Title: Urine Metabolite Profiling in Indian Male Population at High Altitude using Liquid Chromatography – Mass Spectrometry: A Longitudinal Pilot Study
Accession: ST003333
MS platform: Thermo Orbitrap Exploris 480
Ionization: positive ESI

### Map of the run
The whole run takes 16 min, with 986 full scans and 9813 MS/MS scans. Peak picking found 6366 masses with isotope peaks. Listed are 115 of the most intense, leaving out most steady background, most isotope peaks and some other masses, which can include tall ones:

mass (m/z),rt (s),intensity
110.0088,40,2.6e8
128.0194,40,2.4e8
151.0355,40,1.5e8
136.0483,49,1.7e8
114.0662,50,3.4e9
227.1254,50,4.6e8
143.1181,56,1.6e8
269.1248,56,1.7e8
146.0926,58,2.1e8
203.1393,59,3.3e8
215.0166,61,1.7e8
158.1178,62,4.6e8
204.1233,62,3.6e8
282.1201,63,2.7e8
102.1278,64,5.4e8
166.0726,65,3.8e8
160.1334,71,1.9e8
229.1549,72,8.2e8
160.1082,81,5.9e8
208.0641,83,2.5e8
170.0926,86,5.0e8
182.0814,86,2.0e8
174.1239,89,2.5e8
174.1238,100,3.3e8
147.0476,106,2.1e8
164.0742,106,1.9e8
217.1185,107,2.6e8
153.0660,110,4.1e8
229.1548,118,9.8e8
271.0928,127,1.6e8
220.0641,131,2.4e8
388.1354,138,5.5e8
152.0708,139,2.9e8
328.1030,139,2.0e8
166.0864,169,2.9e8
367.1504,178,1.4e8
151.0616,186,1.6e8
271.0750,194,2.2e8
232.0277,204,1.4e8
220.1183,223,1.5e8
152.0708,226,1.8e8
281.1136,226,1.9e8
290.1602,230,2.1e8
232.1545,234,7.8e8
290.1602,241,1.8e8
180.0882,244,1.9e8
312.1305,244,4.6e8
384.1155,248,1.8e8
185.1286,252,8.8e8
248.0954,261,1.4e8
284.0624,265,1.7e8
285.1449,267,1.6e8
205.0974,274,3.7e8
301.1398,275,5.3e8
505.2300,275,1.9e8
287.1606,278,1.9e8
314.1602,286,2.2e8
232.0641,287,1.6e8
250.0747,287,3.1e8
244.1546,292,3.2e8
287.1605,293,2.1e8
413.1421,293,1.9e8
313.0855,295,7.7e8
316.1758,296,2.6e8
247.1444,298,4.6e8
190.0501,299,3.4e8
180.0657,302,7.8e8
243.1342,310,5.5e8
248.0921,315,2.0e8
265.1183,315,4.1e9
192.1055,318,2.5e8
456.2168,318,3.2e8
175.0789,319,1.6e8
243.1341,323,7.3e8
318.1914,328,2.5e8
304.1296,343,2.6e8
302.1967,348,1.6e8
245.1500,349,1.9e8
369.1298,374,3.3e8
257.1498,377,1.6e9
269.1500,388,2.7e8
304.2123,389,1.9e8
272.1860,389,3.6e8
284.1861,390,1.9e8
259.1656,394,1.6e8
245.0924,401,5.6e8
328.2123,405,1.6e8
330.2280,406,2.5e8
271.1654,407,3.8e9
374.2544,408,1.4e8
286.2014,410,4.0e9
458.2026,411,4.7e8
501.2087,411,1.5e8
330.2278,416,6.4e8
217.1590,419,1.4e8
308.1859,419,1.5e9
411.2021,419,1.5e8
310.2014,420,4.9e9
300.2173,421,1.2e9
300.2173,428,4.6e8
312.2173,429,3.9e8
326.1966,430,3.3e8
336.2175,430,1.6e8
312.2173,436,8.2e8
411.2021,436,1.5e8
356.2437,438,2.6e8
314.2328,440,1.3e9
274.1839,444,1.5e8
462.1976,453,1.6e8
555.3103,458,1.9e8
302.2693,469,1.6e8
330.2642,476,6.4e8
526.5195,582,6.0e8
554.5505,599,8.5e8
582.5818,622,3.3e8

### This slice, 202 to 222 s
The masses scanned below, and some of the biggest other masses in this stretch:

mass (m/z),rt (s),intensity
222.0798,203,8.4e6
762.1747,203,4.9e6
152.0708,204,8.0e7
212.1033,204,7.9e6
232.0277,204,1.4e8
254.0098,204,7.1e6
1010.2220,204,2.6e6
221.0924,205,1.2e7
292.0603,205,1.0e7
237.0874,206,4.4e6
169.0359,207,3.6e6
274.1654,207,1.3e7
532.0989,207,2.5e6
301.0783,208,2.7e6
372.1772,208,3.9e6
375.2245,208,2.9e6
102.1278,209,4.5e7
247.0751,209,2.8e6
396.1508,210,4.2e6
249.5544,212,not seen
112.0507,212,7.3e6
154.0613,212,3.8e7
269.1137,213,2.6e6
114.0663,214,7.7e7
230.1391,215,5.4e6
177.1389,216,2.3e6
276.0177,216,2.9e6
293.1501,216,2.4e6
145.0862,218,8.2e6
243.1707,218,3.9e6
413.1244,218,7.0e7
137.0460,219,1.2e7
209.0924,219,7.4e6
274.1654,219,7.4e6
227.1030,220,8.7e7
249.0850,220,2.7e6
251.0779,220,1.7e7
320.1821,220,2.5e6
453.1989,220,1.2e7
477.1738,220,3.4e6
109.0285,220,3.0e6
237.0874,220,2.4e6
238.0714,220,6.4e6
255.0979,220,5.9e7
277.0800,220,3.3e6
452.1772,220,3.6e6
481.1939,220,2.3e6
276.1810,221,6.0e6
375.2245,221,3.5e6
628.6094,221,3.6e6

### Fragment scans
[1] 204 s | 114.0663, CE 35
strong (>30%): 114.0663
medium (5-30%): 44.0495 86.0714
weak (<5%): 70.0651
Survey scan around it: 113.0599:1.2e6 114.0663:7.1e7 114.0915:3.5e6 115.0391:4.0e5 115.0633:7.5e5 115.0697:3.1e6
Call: C4H8N3O+; most likely C4H7N3O as [M+H]+. No structure assigned. Confidence 0.82.
Peaks:
  114.0663 C4H8N3O+ precursor
  86.0714 C3H8N3+ (loss of CO)
  44.0495 C2H6N+ (loss of C2H2N2O)
Possible structures for C4H7N3O [M+H]+ (probability):
  Creatinine, CN1CC(=O)NC1=N (0.31)
  none of these (0.69)

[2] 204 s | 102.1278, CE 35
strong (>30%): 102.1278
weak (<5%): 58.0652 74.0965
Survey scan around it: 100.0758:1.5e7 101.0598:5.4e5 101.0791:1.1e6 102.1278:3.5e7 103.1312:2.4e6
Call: C6H16N+; most likely C6H15N as [M+H]+. No structure assigned. Confidence 0.91. Class: Organonitrogen compounds.
Peaks:
  102.1278 C6H16N+ precursor
  74.0965 C4H12N+ (loss of C2H4)
  58.0652 C3H8N+ (loss of C3H8)
Possible structures for C6H15N [M+H]+ (probability):
  Triethylamine, CCN(CC)CC (0.45)
  none of these (0.55)

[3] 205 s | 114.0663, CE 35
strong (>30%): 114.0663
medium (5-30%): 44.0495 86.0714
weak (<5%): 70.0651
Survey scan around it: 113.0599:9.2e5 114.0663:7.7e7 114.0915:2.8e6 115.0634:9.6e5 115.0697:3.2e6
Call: C4H8N3O+; most likely C4H7N3O as [M+H]+. No structure assigned. Confidence 0.78.
Peaks:
  114.0663 C4H8N3O+ precursor
  86.0714 C3H8N3+ (loss of CO)
  44.0495 C2H6N+ (loss of C2H2N2O)
Possible structures for C4H7N3O [M+H]+ (probability):
  Creatinine, CN1CC(=O)NC1=N (0.36)
  none of these (0.64)

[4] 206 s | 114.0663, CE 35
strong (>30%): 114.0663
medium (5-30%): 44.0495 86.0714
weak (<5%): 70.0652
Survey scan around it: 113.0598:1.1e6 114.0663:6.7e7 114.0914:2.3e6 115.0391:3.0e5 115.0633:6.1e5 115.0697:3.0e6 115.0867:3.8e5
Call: C4H8N3O+; most likely C4H7N3O as [M+H]+. No structure assigned. Confidence 0.82.
Peaks:
  114.0663 C4H8N3O+ precursor
  86.0714 C3H8N3+ (loss of CO)
  44.0495 C2H6N+ (loss of C2H2N2O)
Possible structures for C4H7N3O [M+H]+ (probability):
  Creatinine, CN1CC(=O)NC1=N (0.30)
  none of these (0.70)

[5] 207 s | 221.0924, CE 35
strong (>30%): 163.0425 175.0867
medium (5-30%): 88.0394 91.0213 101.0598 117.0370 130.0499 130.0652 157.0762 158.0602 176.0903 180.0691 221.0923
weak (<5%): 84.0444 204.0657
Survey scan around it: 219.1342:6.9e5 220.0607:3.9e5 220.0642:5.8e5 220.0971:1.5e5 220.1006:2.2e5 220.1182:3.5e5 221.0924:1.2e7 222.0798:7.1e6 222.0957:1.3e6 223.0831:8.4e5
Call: [M+H]+ of C11H12N2O3; best candidate, uncertain: Oxindolylalanine, NC(CC1C(=O)Nc2ccccc21)C(=O)O. Confidence 0.64.
Peaks:
  221.0923 C11H13N2O3+ precursor
  204.0657 C11H10NO3+ (loss of NH3)
  175.0867 C10H11N2O+ (loss of CH2O2)
  158.0602 C10H8NO+ (loss of CH5NO2)
  157.0762 C10H9N2+ (loss of CH2O2 + H2O)
  130.0652 C9H8N+ (loss of C2H5NO3)
  130.0499 C5H8NO3+ (loss of C6H5N)
  101.0598 C5H9O2+ (loss of C6H4N2O)
  88.0394 C3H6NO2+ (loss of C8H7NO)
  84.0444 C4H6NO+ (loss of C7H7NO2)
Possible structures for C11H12N2O3 [M+H]+ (probability):
  Oxindolylalanine, NC(CC1C(=O)Nc2ccccc21)C(=O)O (0.64)
  O=C(O)C1CC2c3ccccc3NOC2N1 (0.05)
  none of these (0.31)

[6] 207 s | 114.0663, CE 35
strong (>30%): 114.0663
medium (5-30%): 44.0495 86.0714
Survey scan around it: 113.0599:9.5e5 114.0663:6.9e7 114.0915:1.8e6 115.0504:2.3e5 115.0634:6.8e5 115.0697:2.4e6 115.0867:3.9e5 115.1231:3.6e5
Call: [M+H]+ of C4H7N3O, probably Creatinine, CN1CC(=O)NC1=N. Confidence 0.85.
Peaks:
  114.0663 C4H8N3O+ precursor
  86.0714 C3H8N3+ (loss of CO)
  44.0495 C2H6N+ (loss of C2H2N2O)
Possible structures for C4H7N3O [M+H]+ (probability):
  Creatinine, CN1CC(=O)NC1=N (0.85)
  none of these (0.15)

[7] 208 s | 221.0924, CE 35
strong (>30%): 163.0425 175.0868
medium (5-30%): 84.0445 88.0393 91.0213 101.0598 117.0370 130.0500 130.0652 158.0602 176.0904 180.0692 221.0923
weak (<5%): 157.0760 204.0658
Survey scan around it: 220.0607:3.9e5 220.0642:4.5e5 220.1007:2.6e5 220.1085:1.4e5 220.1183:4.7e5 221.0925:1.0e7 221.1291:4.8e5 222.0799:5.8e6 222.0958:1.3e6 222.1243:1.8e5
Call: [M+H]+ of C11H12N2O3; best candidate, uncertain: Oxindolylalanine, NC(CC1C(=O)Nc2ccccc21)C(=O)O. Confidence 0.64.
Peaks:
  221.0923 C11H13N2O3+ precursor
  204.0658 C11H10NO3+ (loss of NH3)
  175.0868 C10H11N2O+ (loss of CH2O2)
  158.0602 C10H8NO+ (loss of CH5NO2)
  157.0760 C10H9N2+ (loss of CH2O2 + H2O)
  130.0652 C9H8N+ (loss of C2H5NO3)
  130.0500 C5H8NO3+ (loss of C6H5N)
  101.0598 C5H9O2+ (loss of C6H4N2O)
  88.0393 C3H6NO2+ (loss of C8H7NO)
  84.0445 C4H6NO+ (loss of C7H7NO2)
Possible structures for C11H12N2O3 [M+H]+ (probability):
  Oxindolylalanine, NC(CC1C(=O)Nc2ccccc21)C(=O)O (0.64)
  O=C(O)C1CC2c3ccccc3NOC2N1 (0.05)
  none of these (0.31)

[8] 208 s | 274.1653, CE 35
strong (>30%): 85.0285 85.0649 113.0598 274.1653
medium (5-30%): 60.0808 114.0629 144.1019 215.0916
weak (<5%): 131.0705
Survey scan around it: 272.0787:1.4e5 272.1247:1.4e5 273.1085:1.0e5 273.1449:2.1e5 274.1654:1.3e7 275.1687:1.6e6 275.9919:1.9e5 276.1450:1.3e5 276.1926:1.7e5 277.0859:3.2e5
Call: Fragments are those of a acylcarnitine. Mass fits CAR 6:1;O, C13H23NO5, as [M+H]+.
Peaks:
  274.1653 C13H24NO5+ precursor
  215.0916 C10H15O5+ (loss of C3H9N)
  144.1019 C7H14NO2+ (loss of C6H10O3)
  131.0705 C6H11O3+ (loss of C7H13NO2)
  113.0598 C6H9O2+ (loss of C7H15NO3)
  85.0649 C5H9O+ (loss of C8H15NO4)
  85.0285 C4H5O2+ (loss of C9H19NO3)
  60.0808 C3H10N+

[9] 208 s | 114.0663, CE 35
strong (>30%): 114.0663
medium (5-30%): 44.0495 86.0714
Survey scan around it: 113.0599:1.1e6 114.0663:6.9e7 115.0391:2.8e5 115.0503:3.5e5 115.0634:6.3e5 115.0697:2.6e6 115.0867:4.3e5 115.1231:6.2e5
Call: [M+H]+ of C4H7N3O, probably Creatinine, CN1CC(=O)NC1=N. Confidence 0.85.
Peaks:
  114.0663 C4H8N3O+ precursor
  86.0714 C3H8N3+ (loss of CO)
  44.0495 C2H6N+ (loss of C2H2N2O)
Possible structures for C4H7N3O [M+H]+ (probability):
  Creatinine, CN1CC(=O)NC1=N (0.85)
  none of these (0.15)

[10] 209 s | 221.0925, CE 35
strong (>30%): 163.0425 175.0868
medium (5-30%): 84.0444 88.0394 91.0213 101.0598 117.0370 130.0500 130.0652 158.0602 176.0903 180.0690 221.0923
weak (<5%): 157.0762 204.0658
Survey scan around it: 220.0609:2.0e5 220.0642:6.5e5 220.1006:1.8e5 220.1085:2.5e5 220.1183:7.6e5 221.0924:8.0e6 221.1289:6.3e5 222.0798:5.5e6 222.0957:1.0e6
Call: [M+H]+ of C11H12N2O3; best candidate, uncertain: Oxindolylalanine, NC(CC1C(=O)Nc2ccccc21)C(=O)O. Confidence 0.64.
Peaks:
  221.0923 C11H13N2O3+ precursor
  204.0658 C11H10NO3+ (loss of NH3)
  175.0868 C10H11N2O+ (loss of CH2O2)
  158.0602 C10H8NO+ (loss of CH5NO2)
  157.0762 C10H9N2+ (loss of CH2O2 + H2O)
  130.0652 C9H8N+ (loss of C2H5NO3)
  130.0500 C5H8NO3+ (loss of C6H5N)
  101.0598 C5H9O2+ (loss of C6H4N2O)
  88.0394 C3H6NO2+ (loss of C8H7NO)
  84.0444 C4H6NO+ (loss of C7H7NO2)
Possible structures for C11H12N2O3 [M+H]+ (probability):
  Oxindolylalanine, NC(CC1C(=O)Nc2ccccc21)C(=O)O (0.64)
  O=C(O)C1CC2c3ccccc3NOC2N1 (0.05)
  none of these (0.31)

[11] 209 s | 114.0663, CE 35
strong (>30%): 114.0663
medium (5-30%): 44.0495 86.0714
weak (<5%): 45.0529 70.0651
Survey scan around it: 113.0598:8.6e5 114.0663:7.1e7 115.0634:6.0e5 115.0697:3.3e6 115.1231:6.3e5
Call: C4H8N3O+; most likely C4H7N3O as [M+H]+. No structure assigned. Confidence 0.88.
Peaks:
  114.0663 C4H8N3O+ precursor
  86.0714 C3H8N3+ (loss of CO)
  44.0495 C2H6N+ (loss of C2H2N2O)
Possible structures for C4H7N3O [M+H]+ (probability):
  Creatinine, Cn1cc(O)nc1N (0.13)
  none of these (0.87)

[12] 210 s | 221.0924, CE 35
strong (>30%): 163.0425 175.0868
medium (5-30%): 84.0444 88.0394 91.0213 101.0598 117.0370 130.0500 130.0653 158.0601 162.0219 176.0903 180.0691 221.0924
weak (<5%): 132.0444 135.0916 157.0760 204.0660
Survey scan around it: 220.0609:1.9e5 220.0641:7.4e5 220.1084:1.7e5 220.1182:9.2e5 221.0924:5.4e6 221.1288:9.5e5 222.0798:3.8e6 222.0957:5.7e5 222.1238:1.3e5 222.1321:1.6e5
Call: [M+H]+ of C11H12N2O3; best candidate, uncertain: Oxindolylalanine, NC(CC1C(=O)Nc2ccccc21)C(=O)O. Confidence 0.64.
Peaks:
  221.0924 C11H13N2O3+ precursor
  204.0660 C11H10NO3+ (loss of NH3)
  175.0868 C10H11N2O+ (loss of CH2O2)
  158.0601 C10H8NO+ (loss of CH5NO2)
  157.0760 C10H9N2+ (loss of CH2O2 + H2O)
  135.0916 C8H11N2+ (loss of C3H2O3)
  132.0444 C8H6NO+ (loss of C3H7NO2)
  130.0653 C9H8N+ (loss of C2H5NO3)
  130.0500 C5H8NO3+ (loss of C6H5N)
  101.0598 C5H9O2+ (loss of C6H4N2O)
  88.0394 C3H6NO2+ (loss of C8H7NO)
  84.0444 C4H6NO+ (loss of C7H7NO2)
Possible structures for C11H12N2O3 [M+H]+ (probability):
  Oxindolylalanine, NC(CC1C(=O)Nc2ccccc21)C(=O)O (0.64)
  O=C(O)C1CC2c3ccccc3NOC2N1 (0.05)
  none of these (0.31)

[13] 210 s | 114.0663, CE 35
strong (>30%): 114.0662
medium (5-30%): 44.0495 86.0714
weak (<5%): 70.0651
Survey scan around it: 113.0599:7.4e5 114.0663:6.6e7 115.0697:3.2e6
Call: C4H8N3O+; most likely C4H7N3O as [M+H]+. No structure assigned. Confidence 0.78.
Peaks:
  114.0662 C4H8N3O+ precursor
  86.0714 C3H8N3+ (loss of CO)
  44.0495 C2H6N+ (loss of C2H2N2O)
Possible structures for C4H7N3O [M+H]+ (probability):
  Creatinine, CN1CC(=O)NC1=N (0.31)
  none of these (0.69)

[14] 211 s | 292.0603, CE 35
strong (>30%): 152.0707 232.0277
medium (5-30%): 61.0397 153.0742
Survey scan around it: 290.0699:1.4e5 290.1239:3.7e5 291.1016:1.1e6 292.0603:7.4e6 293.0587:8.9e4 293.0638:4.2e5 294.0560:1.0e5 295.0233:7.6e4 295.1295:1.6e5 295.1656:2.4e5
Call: Tentative composition C9H14N3O6S+. Confidence 0.85.
Peaks:
  232.0277 C8H10NO5S+ (loss of CH4N2O)
  152.0707 C8H10NO2+ (loss of CH4N2O4S)

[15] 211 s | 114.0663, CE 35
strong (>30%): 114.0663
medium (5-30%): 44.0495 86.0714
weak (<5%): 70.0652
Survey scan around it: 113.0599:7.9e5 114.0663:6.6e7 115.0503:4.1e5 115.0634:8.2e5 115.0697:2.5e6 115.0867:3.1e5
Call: C4H8N3O+; most likely C4H7N3O as [M+H]+. No structure assigned. Confidence 0.85.
Peaks:
  114.0663 C4H8N3O+ precursor
  86.0714 C3H8N3+ (loss of CO)
  44.0495 C2H6N+ (loss of C2H2N2O)
Possible structures for C4H7N3O [M+H]+ (probability):
  Creatinine, CN1CC(=O)NC1=N (0.30)
  none of these (0.70)

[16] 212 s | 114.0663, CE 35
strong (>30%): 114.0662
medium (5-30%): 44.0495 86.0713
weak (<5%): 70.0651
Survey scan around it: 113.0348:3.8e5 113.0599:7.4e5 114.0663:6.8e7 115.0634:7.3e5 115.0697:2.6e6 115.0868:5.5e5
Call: C4H8N3O+; most likely C4H7N3O as [M+H]+. No structure assigned. Confidence 0.83.
Peaks:
  114.0662 C4H8N3O+ precursor
  86.0713 C3H8N3+ (loss of CO)
  44.0495 C2H6N+ (loss of C2H2N2O)
Possible structures for C4H7N3O [M+H]+ (probability):
  Creatinine, CN1CC(=O)NC1=N (0.31)
  none of these (0.69)

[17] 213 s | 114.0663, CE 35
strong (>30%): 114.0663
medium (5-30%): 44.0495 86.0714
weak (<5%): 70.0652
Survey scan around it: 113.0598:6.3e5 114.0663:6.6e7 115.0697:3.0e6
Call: C4H8N3O+; most likely C4H7N3O as [M+H]+. No structure assigned. Confidence 0.85.
Peaks:
  114.0663 C4H8N3O+ precursor
  86.0714 C3H8N3+ (loss of CO)
  44.0495 C2H6N+ (loss of C2H2N2O)
Possible structures for C4H7N3O [M+H]+ (probability):
  Creatinine, CN1CC(=O)NC1=N (0.30)
  none of these (0.70)

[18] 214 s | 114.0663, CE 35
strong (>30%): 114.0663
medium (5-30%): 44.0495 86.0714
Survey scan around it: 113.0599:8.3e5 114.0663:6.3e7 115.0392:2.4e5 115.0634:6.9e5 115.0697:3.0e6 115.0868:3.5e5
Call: [M+H]+ of C4H7N3O, probably Creatinine, CN1CC(=O)NC1=N. Confidence 0.85.
Peaks:
  114.0663 C4H8N3O+ precursor
  86.0714 C3H8N3+ (loss of CO)
  44.0495 C2H6N+ (loss of C2H2N2O)
Possible structures for C4H7N3O [M+H]+ (probability):
  Creatinine, CN1CC(=O)NC1=N (0.85)
  none of these (0.15)

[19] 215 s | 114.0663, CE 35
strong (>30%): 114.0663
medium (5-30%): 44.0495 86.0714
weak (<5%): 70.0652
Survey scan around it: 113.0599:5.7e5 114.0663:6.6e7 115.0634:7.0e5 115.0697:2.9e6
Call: C4H8N3O+; most likely C4H7N3O as [M+H]+. No structure assigned. Confidence 0.85.
Peaks:
  114.0663 C4H8N3O+ precursor
  86.0714 C3H8N3+ (loss of CO)
  44.0495 C2H6N+ (loss of C2H2N2O)
Possible structures for C4H7N3O [M+H]+ (probability):
  Creatinine, CN1CC(=O)NC1=N (0.30)
  none of these (0.70)

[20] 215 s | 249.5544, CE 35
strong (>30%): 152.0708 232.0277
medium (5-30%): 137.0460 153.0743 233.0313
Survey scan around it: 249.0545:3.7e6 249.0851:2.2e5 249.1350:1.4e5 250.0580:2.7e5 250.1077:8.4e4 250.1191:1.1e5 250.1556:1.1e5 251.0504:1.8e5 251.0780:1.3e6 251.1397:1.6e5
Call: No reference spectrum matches. Formula: undetermined.

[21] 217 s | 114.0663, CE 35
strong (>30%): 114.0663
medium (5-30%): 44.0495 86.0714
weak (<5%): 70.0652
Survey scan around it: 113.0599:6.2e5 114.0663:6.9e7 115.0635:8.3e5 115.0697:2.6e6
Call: C4H8N3O+; most likely C4H7N3O as [M+H]+. No structure assigned. Confidence 0.82.
Peaks:
  114.0663 C4H8N3O+ precursor
  86.0714 C3H8N3+ (loss of CO)
  44.0495 C2H6N+ (loss of C2H2N2O)
Possible structures for C4H7N3O [M+H]+ (probability):
  Creatinine, CN1CC(=O)NC1=N (0.30)
  none of these (0.70)

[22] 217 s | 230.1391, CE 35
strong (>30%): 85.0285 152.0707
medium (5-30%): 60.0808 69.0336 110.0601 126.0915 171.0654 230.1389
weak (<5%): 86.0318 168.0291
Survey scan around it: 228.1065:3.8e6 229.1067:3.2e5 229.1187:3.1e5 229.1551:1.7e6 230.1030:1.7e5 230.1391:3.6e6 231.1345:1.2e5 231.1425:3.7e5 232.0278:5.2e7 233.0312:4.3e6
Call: CAR 4:1, C11H19NO4, [M+H]+; acylcarnitine by its class-specific fragments. The chain is known only by its carbons and double bonds.
Peaks:
  230.1389 C11H20NO4+ precursor
  171.0654 C8H11O4+ (loss of C3H9N)
  152.0707 C8H10NO2+
  126.0915 C7H12NO+ (loss of C4H8O3)
  110.0601 C6H8NO+ (loss of C5H12O3)
  85.0285 C4H5O2+ (loss of C7H15NO2)
  69.0336 C4H5O+ (loss of C7H15NO3)
  60.0808 C3H10N+ (loss of C8H10O4)

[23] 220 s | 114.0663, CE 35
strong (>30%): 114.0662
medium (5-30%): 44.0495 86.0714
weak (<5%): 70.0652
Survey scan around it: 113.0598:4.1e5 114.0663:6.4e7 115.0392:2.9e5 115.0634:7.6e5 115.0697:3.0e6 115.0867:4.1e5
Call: C4H8N3O+; most likely C4H7N3O as [M+H]+. No structure assigned. Confidence 0.85.
Peaks:
  114.0662 C4H8N3O+ precursor
  86.0714 C3H8N3+ (loss of CO)
  44.0495 C2H6N+ (loss of C2H2N2O)
Possible structures for C4H7N3O [M+H]+ (probability):
  Creatinine, CN1CC(=O)NC1=N (0.30)
  none of these (0.70)

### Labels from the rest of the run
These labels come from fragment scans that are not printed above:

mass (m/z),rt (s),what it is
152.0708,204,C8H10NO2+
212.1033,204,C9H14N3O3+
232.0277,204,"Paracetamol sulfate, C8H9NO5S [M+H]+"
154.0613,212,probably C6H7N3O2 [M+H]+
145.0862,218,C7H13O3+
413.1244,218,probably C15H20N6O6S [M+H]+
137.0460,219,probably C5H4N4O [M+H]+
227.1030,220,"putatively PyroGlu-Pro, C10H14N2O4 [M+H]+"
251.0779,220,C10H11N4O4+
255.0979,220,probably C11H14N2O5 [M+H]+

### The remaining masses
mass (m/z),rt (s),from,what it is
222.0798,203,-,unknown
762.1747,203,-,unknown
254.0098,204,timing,probably [M+Na]+ of the molecule that gives 232.0277 (Paracetamol sulfate)
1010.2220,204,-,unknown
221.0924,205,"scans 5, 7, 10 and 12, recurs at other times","tentatively Oxindolylalanine, C11H12N2O3 [M+H]+ (perhaps background, or a peak's tail)"
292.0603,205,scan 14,tentatively C9H14N3O6S+
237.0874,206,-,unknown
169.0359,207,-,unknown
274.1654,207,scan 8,"CAR 6:1;O, C13H23NO5 [M+H]+"
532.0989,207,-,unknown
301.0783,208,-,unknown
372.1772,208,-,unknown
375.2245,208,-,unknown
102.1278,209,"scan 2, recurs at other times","probably C6H15N [M+H]+ (perhaps background, or a peak's tail)"
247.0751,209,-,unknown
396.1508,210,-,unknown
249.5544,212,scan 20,unknown
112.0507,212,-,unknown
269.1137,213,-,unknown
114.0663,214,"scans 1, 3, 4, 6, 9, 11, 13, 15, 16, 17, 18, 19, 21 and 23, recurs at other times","likely Creatinine, C4H7N3O [M+H]+ (perhaps background, or a peak's tail)"
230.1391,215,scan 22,"CAR 4:1, C11H19NO4 [M+H]+"
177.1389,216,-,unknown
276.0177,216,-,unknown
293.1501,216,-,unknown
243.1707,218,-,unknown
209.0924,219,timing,probably [M+H-H2O]+ of the molecule that gives 227.1030 (putatively PyroGlu-Pro)
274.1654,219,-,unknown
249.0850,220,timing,probably [M+Na]+ of the molecule that gives 227.1030 (putatively PyroGlu-Pro)
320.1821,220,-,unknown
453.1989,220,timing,probably [2M+H]+ of the molecule that gives 227.1030 (putatively PyroGlu-Pro)
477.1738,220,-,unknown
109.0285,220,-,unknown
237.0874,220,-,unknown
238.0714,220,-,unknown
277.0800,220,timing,probably [M+Na]+ of the molecule that gives 255.0979 (C11H14N2O5)
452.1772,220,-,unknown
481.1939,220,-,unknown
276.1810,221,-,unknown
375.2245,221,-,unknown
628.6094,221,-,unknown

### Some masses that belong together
- At 204 s, 2 masses probably come from one molecule, Paracetamol sulfate (C8H9NO5S): 232.0277 [M+H]+ and 254.0098 [M+Na]+.
- At 220 s, 4 masses probably come from one molecule, putatively PyroGlu-Pro (C10H14N2O4): 227.1030 [M+H]+, 249.0850 [M+Na]+, 209.0924 [M+H-H2O]+ and 453.1989 [2M+H]+.
- At 220 s, 2 masses probably come from one molecule, C11H14N2O5: 255.0979 [M+H]+ and 277.0800 [M+Na]+.